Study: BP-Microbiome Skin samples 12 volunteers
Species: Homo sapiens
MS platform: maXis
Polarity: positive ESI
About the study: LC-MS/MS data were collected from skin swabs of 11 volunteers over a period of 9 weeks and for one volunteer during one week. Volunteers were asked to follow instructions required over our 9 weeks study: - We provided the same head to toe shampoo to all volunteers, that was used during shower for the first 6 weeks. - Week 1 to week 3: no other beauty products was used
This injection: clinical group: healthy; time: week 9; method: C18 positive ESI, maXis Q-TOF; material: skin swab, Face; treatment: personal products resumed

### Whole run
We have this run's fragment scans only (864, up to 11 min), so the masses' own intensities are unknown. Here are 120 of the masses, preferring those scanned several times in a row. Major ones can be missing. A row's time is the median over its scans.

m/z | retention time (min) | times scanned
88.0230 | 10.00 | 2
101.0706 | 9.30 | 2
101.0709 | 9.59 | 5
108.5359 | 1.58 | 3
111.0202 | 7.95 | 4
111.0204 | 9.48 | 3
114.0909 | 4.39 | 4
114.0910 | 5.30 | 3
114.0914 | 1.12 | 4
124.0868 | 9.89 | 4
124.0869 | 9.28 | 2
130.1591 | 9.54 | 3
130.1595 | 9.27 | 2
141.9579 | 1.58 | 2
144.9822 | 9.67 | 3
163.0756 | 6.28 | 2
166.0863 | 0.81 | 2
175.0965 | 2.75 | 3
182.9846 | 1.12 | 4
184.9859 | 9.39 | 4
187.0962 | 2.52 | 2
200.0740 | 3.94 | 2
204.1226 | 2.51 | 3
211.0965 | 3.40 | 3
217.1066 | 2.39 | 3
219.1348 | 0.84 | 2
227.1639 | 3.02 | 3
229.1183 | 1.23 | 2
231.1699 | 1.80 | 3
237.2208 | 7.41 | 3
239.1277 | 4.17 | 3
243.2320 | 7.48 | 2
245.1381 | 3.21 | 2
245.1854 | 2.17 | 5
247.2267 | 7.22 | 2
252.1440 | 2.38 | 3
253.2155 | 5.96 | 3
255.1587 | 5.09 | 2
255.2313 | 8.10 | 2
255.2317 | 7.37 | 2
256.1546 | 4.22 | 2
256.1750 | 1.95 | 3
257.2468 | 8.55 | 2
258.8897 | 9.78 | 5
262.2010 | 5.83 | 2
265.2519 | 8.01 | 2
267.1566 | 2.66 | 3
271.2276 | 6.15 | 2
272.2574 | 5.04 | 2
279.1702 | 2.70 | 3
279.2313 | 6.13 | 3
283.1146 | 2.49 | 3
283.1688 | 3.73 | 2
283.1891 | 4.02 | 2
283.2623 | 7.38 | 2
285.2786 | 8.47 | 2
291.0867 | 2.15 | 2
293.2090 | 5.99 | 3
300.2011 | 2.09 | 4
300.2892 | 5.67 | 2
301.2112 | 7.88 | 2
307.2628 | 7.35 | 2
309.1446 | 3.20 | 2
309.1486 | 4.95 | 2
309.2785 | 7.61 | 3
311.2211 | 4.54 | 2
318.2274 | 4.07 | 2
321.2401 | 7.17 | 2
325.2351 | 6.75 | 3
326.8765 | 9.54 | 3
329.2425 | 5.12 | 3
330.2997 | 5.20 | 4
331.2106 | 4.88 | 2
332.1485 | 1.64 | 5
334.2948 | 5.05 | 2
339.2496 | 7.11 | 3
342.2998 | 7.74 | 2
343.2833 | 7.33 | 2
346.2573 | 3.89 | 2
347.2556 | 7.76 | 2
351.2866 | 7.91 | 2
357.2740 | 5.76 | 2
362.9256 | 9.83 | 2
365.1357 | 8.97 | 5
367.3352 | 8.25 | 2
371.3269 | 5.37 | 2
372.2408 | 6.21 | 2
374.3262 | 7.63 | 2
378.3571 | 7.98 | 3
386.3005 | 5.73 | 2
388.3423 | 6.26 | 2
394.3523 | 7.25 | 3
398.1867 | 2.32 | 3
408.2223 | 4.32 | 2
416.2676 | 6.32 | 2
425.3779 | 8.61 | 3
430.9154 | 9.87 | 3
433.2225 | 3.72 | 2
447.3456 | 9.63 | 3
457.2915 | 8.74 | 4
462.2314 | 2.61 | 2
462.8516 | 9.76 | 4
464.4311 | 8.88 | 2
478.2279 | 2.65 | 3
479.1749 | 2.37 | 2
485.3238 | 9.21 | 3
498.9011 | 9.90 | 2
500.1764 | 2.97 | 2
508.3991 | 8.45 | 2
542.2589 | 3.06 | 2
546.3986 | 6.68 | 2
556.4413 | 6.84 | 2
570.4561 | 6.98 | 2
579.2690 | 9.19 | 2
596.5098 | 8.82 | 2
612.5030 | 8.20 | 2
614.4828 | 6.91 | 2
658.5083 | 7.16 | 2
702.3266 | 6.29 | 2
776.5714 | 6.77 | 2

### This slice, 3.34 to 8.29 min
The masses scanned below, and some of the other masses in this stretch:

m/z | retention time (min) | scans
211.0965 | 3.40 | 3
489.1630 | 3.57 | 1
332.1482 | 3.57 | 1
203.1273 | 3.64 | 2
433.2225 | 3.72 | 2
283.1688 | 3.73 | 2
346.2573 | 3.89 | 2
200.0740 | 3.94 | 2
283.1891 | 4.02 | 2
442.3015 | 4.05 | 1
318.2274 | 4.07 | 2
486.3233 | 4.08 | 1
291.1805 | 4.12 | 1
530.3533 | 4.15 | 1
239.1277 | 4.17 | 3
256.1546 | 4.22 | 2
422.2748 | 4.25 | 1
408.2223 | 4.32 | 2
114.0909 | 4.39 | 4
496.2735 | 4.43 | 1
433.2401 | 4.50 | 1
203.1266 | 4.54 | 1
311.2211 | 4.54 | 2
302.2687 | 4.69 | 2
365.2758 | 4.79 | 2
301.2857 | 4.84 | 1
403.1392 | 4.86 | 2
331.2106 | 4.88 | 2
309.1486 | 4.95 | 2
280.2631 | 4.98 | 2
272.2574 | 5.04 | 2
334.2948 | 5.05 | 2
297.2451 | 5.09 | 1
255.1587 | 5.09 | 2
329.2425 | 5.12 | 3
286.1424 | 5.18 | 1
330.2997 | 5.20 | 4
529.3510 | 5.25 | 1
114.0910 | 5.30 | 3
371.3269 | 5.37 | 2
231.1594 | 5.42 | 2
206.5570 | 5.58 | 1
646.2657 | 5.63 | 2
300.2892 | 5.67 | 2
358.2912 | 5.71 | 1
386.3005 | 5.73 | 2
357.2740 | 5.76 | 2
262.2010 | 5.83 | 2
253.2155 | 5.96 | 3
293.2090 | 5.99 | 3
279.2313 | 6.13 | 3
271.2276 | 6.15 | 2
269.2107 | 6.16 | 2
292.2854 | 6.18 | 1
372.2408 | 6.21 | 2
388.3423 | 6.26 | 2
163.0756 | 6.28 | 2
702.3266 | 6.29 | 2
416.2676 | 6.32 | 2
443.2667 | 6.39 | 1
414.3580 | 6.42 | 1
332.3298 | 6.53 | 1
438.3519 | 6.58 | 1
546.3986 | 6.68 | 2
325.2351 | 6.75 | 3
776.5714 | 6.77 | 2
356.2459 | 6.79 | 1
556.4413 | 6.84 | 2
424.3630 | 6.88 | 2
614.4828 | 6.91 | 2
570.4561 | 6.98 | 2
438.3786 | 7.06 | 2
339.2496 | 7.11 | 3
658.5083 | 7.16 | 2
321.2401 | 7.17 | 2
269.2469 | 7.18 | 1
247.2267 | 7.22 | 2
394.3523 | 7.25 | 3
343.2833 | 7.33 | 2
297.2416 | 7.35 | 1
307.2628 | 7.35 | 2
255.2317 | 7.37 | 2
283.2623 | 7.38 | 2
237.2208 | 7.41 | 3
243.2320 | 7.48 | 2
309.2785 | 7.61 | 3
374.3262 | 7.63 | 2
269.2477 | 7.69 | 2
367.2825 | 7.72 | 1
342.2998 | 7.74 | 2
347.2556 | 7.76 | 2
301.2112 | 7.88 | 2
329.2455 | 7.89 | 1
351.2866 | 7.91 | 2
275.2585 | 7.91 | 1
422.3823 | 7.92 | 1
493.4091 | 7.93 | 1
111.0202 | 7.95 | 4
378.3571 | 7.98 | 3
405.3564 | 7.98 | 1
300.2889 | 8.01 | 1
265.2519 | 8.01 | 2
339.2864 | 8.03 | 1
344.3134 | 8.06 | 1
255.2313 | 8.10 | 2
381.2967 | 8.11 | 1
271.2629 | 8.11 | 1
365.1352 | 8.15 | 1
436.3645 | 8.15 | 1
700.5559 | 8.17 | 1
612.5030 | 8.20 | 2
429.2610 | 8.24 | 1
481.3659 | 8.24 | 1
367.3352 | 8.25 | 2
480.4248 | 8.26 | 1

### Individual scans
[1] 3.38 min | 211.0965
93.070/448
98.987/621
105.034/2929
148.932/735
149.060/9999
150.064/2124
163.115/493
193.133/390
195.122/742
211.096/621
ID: [M+H]+ of C11H14O4, probably 2-(2-Hydroxyethoxy)ethyl benzoate, O=C(OCCOCCO)c1ccccc1. (p = 0.77). Class: Benzene and substituted derivatives. A better scan would help confirm this.
Structure candidates for C11H14O4 [M+H]+, most likely first: 77% 2-(2-Hydroxyethoxy)ethyl benzoate, O=C(OCCOCCO)c1ccccc1; 23% none of these
Annotated peaks: 93.070 C7H9+; 105.034 C7H5O+ benzoyl; 149.060 C9H9O2+ (C2H6O2 lost); 211.096 C11H15O4+ precursor

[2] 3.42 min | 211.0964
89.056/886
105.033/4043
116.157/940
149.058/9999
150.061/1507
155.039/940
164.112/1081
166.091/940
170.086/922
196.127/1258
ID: Tentatively 2-(2-Hydroxyethoxy)ethyl benzoate, O=C(OCCOCCO)c1ccccc1 (C11H14O4, [M+H]+). (p = 0.58). Class: Benzene and substituted derivatives. A better scan would help confirm this.
Structure candidates for C11H14O4 [M+H]+, most likely first: 58% 2-(2-Hydroxyethoxy)ethyl benzoate, O=C(OCCOCCO)c1ccccc1; 42% none of these
Annotated peaks: 105.033 C7H5O+; 149.058 C9H9O2+ (C2H6O2 lost)

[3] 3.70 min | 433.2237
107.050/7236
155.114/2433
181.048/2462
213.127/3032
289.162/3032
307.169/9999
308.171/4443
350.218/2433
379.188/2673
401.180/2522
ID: Tentative composition C24H33O7+. A better scan would help confirm this. Much of the strong signal is not assigned to this ion.

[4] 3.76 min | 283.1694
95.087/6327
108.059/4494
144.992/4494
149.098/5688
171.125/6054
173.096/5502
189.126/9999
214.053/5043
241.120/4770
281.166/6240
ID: Tentative composition C19H23O2+. Much of the strong signal is not assigned to this ion.

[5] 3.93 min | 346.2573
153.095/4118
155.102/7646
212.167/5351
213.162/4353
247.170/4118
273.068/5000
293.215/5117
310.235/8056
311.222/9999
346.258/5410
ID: Tentative composition C18H36NO5+. A better scan would help confirm this. Much of the strong signal is not assigned to this ion.

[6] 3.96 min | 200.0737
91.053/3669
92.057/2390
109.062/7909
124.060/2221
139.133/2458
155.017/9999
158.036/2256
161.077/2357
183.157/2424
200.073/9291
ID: Tentative composition C9H14NO2S+. Much of the strong signal is not assigned to this ion.

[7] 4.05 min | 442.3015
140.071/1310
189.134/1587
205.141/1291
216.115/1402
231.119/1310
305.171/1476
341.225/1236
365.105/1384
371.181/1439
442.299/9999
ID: Tentative composition C20H44NO9+. The call may need more than this one scan.

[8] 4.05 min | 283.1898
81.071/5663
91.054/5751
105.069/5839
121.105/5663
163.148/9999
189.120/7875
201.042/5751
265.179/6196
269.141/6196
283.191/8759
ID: Tentative composition C16H27O4+. Much of the strong signal is not assigned to this ion.

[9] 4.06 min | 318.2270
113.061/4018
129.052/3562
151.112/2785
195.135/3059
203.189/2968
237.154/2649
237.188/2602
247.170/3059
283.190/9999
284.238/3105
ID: Precursor loses H2S to 284.238, H2O + NH3 to 283.190. By mass alone: 113.061 C6H9O2+.

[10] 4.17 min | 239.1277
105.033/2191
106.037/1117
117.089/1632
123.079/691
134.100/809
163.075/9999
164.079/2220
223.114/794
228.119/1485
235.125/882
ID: Likely formula C13H18O4 ([M+H]+, ion C13H19O4+). (p = 0.93). Class: Benzene and substituted derivatives. A better scan would help confirm this.
Structure candidates for C13H18O4 [M+H]+, most likely first: 17% 1-(2-hydroxypropoxy)propan-2-yl benzoate, CC(O)COCC(C)OC(=O)c1ccccc1; 8% 1-(1-hydroxypropan-2-yloxy)propan-2-yl benzoate, CC(CO)OCC(C)OC(=O)c1ccccc1; 8% 2-(2-hydroxypropoxy)propyl benzoate, CC(O)COC(C)COC(=O)c1ccccc1; 5% 3-(3-hydroxypropoxy)propyl benzoate, O=C(OCCCOCCCO)c1ccccc1; 4% 2-(1-hydroxypropan-2-yloxy)propyl benzoate, CC(CO)OC(C)COC(=O)c1ccccc1; 58% none of these
Annotated peaks: 105.033 C7H5O+; 123.079 C8H11O+; 163.075 C10H11O2+ (C3H8O2 lost)

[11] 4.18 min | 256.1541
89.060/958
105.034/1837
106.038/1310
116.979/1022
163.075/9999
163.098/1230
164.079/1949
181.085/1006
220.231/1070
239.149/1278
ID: Elutes with scan 10, and together they fit one molecule, C13H18O4, as [M+H]+ there and [M+NH4]+ here. That would make the ion C13H22NO4+.
Annotated peaks: 89.060 C4H9O2+; 105.034 C7H5O+; 163.075 C10H11O2+; 163.098 C7H15O4+ (C6H7N lost); 181.085 C10H13O3+ (C3H9NO lost)

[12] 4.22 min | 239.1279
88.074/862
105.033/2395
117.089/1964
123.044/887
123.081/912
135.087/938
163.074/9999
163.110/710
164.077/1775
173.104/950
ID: Likely formula C13H18O4 ([M+H]+, ion C13H19O4+). (p = 0.93). Class: Benzene and substituted derivatives. A better scan would help confirm this.
Structure candidates for C13H18O4 [M+H]+, most likely first: 17% 1-(2-hydroxypropoxy)propan-2-yl benzoate, CC(O)COCC(C)OC(=O)c1ccccc1; 8% 1-(1-hydroxypropan-2-yloxy)propan-2-yl benzoate, CC(CO)OCC(C)OC(=O)c1ccccc1; 8% 2-(2-hydroxypropoxy)propyl benzoate, CC(O)COC(C)COC(=O)c1ccccc1; 5% 3-(3-hydroxypropoxy)propyl benzoate, O=C(OCCCOCCCO)c1ccccc1; 4% 2-(1-hydroxypropan-2-yloxy)propyl benzoate, CC(CO)OC(C)COC(=O)c1ccccc1; 58% none of these
Annotated peaks: 105.033 C7H5O+; 123.044 C7H7O2+; 123.081 C8H11O+; 163.074 C10H11O2+ (C3H8O2 lost)

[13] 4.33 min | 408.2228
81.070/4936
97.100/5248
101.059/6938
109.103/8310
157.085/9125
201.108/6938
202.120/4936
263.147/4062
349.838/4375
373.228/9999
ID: By mass alone: 97.100 C7H13+.

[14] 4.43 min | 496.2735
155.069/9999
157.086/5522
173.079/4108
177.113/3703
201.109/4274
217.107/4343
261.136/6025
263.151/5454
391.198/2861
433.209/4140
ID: Not annotated.

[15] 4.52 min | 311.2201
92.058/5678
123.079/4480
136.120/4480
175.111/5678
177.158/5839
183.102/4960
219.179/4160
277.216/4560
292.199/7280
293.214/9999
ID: Tentative composition C18H31O4+. A better scan would help confirm this. Much of the strong signal is not assigned to this ion.

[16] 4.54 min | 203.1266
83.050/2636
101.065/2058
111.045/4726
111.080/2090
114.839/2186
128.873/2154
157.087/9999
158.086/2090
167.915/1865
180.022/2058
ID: Likely formula C10H18O4 ([M+H]+, ion C10H19O4+). A better scan would help confirm this. (p = 0.75).
Structure candidates for C10H18O4 [M+H]+, most likely first: 28% Diethyl adipate, CCOC(=O)CCCCC(=O)OCC; 5% diethyl 2-methylpentanedioate, CCOC(=O)CCC(C)C(=O)OCC; 67% none of these
Annotated peaks: 83.050 C5H7O+; 111.045 C6H7O2+; 111.080 C7H11O+ (C3H8O3 lost); 157.087 C8H13O3+ (C2H6O lost)

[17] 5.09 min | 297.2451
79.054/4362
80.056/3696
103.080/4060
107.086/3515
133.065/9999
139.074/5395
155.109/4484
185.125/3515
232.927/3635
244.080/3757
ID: Tentative composition C18H33O3+. A better scan would help confirm this. Much of the strong signal is not assigned to this ion.

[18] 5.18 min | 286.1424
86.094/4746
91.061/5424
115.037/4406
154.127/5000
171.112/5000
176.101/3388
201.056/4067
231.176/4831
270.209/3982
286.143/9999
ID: Tentative composition C17H20NO3+. A better scan would help confirm this. Much of the strong signal is not assigned to this ion.

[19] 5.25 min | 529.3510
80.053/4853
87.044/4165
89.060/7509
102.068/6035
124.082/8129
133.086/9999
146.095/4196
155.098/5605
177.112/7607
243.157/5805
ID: By mass alone: 89.060 C4H9O2+, 87.044 C4H7O2+. Often a marker: 89.060 (polyethylene glycol unit); isomers are possible.

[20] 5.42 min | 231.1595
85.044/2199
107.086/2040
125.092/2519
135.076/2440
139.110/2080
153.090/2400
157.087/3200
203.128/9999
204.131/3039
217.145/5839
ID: The ion is C12H23O4+. A better scan would help confirm this.

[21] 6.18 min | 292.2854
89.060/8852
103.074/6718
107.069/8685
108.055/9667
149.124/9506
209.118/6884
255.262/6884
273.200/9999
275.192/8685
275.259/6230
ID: Precursor loses NH3 to 275.259. By mass alone: 107.069 C4H11O3+, 89.060 C4H9O2+. Often a marker: 89.060 (polyethylene glycol unit); isomers are possible.

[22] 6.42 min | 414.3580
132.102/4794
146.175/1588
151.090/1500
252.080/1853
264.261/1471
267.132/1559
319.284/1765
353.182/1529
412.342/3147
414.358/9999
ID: Tentative composition C24H48NO4+.

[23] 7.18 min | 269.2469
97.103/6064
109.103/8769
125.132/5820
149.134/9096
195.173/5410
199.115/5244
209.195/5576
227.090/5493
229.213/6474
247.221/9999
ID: By mass alone: 125.132 C9H17+.

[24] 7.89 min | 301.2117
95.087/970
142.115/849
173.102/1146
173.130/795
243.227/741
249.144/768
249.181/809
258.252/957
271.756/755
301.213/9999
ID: Tentative composition C15H29N2O4+. The call may need more than this one scan.

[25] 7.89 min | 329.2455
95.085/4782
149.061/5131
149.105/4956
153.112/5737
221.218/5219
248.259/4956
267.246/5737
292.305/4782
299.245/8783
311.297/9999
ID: Tentative composition C17H33N2O4+. The call may need more than this one scan. Much of the strong signal is not assigned to this ion.

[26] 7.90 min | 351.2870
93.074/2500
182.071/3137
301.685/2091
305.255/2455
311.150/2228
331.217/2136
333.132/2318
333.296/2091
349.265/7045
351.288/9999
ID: The ion is C20H40NaO3+. Another ion of the same compound would help confirm this. Much of the strong signal is not assigned to this ion.

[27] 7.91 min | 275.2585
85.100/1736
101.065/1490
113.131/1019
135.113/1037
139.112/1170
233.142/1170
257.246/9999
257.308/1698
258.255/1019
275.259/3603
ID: Likely formula C16H34O3 ([M+H]+, ion C16H35O3+). A better scan would help confirm this. (p = 0.80).
Annotated peaks: 85.100 C6H13+; 139.112 C9H15O+; 257.246 C16H33O2+ (H2O lost); 275.259 C16H35O3+ precursor

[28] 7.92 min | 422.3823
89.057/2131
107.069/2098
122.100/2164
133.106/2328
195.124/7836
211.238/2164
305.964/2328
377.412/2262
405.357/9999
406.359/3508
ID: Tentative composition C23H52NO5+. A better scan would help confirm this. Much of the strong signal is not assigned to this ion.

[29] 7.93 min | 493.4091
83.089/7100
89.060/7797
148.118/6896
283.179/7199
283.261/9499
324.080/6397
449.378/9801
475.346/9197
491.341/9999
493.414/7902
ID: The ion is C27H57O7+. A better scan would help confirm this. Much of the strong signal is not assigned to this ion.

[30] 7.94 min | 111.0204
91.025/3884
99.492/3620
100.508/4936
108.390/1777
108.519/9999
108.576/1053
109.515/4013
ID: Tentative composition C2H8O3P+. A better scan would help confirm this. Much of the strong signal is not assigned to this ion.

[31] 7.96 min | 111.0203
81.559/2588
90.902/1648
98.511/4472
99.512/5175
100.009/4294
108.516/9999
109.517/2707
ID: Tentative composition C2H8O3P+. A better scan would help confirm this. Much of the strong signal is not assigned to this ion.

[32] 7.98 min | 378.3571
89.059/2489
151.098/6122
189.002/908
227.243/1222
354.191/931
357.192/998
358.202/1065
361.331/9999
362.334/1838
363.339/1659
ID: Likely formula C21H44O4 ([M+NH4]+, ion C21H48NO4+). A better scan would help confirm this. (p = 0.70).
Structure candidates for C21H44O4 [M+NH4]+, most likely first: 28% 2-[2-(2-pentadecoxyethoxy)ethoxy]ethanol, CCCCCCCCCCCCCCCOCCOCCOCCO; 72% none of these
Annotated peaks: 151.098 C6H15O4+; 361.331 C21H45O4+ (NH3 lost)

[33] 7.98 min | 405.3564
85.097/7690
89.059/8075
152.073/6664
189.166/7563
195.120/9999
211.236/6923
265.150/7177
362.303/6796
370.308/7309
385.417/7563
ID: Tentative composition C23H49O5+. A better scan would help confirm this. Much of the strong signal is not assigned to this ion.

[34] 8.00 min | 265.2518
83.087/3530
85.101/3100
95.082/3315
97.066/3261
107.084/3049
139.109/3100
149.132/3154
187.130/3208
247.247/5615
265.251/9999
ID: The ion is C18H33O+. Much of the strong signal is not assigned to this ion.

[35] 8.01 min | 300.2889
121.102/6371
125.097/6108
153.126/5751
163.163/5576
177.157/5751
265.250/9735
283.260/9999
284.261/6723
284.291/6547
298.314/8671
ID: The ion is C18H38NO2+. Much of the strong signal is not assigned to this ion.

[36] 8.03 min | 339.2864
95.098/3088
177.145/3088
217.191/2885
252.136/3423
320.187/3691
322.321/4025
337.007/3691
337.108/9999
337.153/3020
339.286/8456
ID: Tentative composition C19H40NaO3+. Another ion of the same compound would help confirm this. Much of the strong signal is not assigned to this ion.

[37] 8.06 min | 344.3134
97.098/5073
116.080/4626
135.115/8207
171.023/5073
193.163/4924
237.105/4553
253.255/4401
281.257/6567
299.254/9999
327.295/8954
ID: Tentative composition C20H42NO3+. A better scan would help confirm this. Much of the strong signal is not assigned to this ion.

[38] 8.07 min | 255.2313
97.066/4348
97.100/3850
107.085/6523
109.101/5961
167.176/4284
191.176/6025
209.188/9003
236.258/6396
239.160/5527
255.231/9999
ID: The ion is C16H31O2+. Much of the strong signal is not assigned to this ion.

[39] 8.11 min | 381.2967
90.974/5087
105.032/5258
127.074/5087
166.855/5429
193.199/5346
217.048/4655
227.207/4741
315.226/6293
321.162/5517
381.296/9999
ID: The ion is C21H42NaO4+. Another ion of the same compound would help confirm this. Much of the strong signal is not assigned to this ion.

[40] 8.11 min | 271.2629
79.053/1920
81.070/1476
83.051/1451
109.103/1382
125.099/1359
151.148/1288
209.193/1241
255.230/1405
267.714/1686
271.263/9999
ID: Tentative composition C17H35O2+. Much of the strong signal is not assigned to this ion.

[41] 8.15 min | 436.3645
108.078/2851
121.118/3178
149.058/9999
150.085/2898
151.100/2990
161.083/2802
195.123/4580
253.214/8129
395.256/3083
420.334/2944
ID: Not annotated.

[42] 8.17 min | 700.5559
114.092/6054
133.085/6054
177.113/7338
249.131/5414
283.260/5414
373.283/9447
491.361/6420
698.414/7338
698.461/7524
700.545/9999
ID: Tentative composition C36H78NO11+. A better scan would help confirm this. Much of the strong signal is not assigned to this ion.

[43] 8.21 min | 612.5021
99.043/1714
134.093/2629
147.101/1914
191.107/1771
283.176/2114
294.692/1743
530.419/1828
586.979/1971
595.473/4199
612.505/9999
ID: Tentative composition C32H70NO9+. A better scan would help confirm this.

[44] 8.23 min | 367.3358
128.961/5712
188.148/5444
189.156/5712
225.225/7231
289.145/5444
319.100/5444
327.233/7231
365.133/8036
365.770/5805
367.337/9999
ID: Tentative composition C27H43+. A better scan would help confirm this. Much of the strong signal is not assigned to this ion.

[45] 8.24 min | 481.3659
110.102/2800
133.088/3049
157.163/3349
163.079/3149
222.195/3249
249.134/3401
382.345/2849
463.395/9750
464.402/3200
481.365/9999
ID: No confident match or formula.

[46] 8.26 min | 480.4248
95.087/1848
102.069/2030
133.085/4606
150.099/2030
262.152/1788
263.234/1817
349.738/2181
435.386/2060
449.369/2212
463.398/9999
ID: The ion is C26H58NO6+. A better scan would help confirm this. Much of the strong signal is not assigned to this ion.

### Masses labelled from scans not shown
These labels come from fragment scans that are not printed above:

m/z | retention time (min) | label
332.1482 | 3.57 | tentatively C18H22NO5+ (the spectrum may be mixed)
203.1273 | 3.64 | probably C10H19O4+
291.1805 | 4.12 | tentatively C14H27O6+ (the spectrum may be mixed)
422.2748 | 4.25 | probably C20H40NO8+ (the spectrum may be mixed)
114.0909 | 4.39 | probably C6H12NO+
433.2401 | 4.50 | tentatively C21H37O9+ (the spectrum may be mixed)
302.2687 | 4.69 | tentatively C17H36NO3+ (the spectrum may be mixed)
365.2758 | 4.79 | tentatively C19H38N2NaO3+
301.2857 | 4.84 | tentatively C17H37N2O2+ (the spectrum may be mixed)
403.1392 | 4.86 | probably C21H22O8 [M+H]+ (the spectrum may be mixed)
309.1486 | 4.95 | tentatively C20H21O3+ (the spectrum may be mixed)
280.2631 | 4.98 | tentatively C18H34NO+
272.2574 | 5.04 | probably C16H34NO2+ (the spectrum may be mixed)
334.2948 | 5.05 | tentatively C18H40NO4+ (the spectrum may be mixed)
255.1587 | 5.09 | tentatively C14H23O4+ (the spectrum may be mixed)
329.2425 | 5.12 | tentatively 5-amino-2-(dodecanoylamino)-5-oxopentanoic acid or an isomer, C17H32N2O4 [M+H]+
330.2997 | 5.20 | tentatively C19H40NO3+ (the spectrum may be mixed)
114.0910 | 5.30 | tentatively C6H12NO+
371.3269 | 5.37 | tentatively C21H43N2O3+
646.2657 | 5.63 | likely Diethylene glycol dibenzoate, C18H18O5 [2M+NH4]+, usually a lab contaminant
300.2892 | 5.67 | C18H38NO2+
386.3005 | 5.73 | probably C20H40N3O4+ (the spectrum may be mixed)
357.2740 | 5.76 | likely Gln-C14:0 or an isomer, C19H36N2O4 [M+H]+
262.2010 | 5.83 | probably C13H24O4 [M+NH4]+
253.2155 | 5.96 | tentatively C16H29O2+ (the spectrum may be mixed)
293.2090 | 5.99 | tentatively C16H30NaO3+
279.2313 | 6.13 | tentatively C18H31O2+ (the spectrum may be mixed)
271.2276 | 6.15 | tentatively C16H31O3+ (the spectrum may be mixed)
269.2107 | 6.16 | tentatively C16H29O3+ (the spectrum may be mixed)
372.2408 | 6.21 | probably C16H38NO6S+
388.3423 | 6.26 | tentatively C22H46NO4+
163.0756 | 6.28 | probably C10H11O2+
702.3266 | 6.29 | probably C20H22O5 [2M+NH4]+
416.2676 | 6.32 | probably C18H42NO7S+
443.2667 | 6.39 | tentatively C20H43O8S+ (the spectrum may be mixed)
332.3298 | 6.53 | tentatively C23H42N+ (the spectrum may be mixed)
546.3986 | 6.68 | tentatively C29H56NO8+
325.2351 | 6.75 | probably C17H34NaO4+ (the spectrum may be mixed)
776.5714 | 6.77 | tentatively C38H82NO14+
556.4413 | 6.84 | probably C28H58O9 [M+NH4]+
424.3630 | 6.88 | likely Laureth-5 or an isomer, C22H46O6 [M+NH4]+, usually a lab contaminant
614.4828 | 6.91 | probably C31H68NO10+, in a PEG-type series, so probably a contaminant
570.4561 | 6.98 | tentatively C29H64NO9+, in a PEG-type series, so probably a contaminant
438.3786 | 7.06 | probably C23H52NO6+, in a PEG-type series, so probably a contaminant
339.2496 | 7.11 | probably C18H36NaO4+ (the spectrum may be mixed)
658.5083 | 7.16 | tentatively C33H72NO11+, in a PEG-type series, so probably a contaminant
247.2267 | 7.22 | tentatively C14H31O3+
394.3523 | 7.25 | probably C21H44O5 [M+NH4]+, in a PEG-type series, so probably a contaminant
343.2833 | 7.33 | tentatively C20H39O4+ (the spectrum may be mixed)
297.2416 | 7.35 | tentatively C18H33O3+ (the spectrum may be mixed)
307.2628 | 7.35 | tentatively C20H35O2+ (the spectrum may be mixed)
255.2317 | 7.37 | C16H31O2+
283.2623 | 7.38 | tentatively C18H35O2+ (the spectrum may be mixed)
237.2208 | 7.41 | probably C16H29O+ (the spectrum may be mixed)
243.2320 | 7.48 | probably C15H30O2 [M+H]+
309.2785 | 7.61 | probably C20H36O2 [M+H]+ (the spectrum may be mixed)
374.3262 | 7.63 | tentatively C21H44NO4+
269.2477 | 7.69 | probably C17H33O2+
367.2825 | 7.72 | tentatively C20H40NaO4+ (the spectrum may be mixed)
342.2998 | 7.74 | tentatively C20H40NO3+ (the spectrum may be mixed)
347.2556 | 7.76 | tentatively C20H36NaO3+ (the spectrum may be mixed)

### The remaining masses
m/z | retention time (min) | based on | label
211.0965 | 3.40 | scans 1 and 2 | likely 2-(2-Hydroxyethoxy)ethyl benzoate, C11H14O4 [M+H]+, usually a lab contaminant
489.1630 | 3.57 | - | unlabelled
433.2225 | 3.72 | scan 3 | tentatively C24H33O7+ (the spectrum may be mixed)
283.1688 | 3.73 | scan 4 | tentatively C19H23O2+ (the spectrum may be mixed)
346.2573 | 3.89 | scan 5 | tentatively C18H36NO5+ (the spectrum may be mixed)
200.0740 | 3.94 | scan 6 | tentatively C9H14NO2S+ (the spectrum may be mixed)
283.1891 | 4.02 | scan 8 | tentatively C16H27O4+ (the spectrum may be mixed)
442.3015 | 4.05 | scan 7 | tentatively C20H44NO9+
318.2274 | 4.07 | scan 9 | unlabelled
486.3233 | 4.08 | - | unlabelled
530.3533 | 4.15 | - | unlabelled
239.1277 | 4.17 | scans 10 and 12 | probably C13H18O4 [M+H]+
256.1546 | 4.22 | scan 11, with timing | probably [M+NH4]+ of the molecule that gives 239.1277 (C13H18O4)
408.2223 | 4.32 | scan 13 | unlabelled
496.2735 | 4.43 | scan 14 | unlabelled
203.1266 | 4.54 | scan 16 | probably C10H18O4 [M+H]+
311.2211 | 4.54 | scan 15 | tentatively C18H31O4+ (the spectrum may be mixed)
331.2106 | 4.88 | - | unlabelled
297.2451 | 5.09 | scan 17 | tentatively C18H33O3+ (the spectrum may be mixed)
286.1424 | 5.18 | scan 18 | tentatively C17H20NO3+ (the spectrum may be mixed)
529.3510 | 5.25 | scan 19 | unlabelled
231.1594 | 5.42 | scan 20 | probably C12H23O4+
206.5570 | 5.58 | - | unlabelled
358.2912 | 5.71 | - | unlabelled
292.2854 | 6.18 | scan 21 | unlabelled
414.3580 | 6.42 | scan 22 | tentatively C24H48NO4+
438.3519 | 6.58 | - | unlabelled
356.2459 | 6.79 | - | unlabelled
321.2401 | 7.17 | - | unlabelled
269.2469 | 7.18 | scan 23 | unlabelled
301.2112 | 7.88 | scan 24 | tentatively C15H29N2O4+
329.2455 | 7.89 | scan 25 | tentatively C17H33N2O4+ (the spectrum may be mixed)
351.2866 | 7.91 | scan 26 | probably C20H40NaO3+ (the spectrum may be mixed)
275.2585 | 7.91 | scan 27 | probably C16H34O3 [M+H]+
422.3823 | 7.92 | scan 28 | tentatively C23H52NO5+ (the spectrum may be mixed)
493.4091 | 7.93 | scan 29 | probably C27H57O7+ (the spectrum may be mixed)
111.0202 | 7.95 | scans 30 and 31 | tentatively C2H8O3P+ (the spectrum may be mixed)
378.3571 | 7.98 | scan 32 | probably C21H44O4 [M+NH4]+
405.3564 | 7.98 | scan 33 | tentatively C23H49O5+ (the spectrum may be mixed)
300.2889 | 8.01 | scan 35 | probably C18H38NO2+ (the spectrum may be mixed)
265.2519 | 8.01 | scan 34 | probably C18H33O+ (the spectrum may be mixed)
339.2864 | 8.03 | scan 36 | tentatively C19H40NaO3+ (the spectrum may be mixed)
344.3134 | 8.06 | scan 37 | tentatively C20H42NO3+ (the spectrum may be mixed)
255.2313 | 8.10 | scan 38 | probably C16H31O2+ (the spectrum may be mixed)
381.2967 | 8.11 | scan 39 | probably C21H42NaO4+ (the spectrum may be mixed)
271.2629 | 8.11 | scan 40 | tentatively C17H35O2+ (the spectrum may be mixed)
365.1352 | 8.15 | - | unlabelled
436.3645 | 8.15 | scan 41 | unlabelled
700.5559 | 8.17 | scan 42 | tentatively C36H78NO11+ (the spectrum may be mixed)
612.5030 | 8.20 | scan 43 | tentatively C32H70NO9+
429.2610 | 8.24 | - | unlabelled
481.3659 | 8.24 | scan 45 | unlabelled
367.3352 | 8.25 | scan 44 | tentatively C27H43+ (the spectrum may be mixed)
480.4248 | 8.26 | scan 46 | probably C26H58NO6+ (the spectrum may be mixed)

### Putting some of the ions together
- At 4.17 min, 2 masses probably come from one molecule, C13H18O4: 239.1277 [M+H]+ and 256.1546 [M+NH4]+.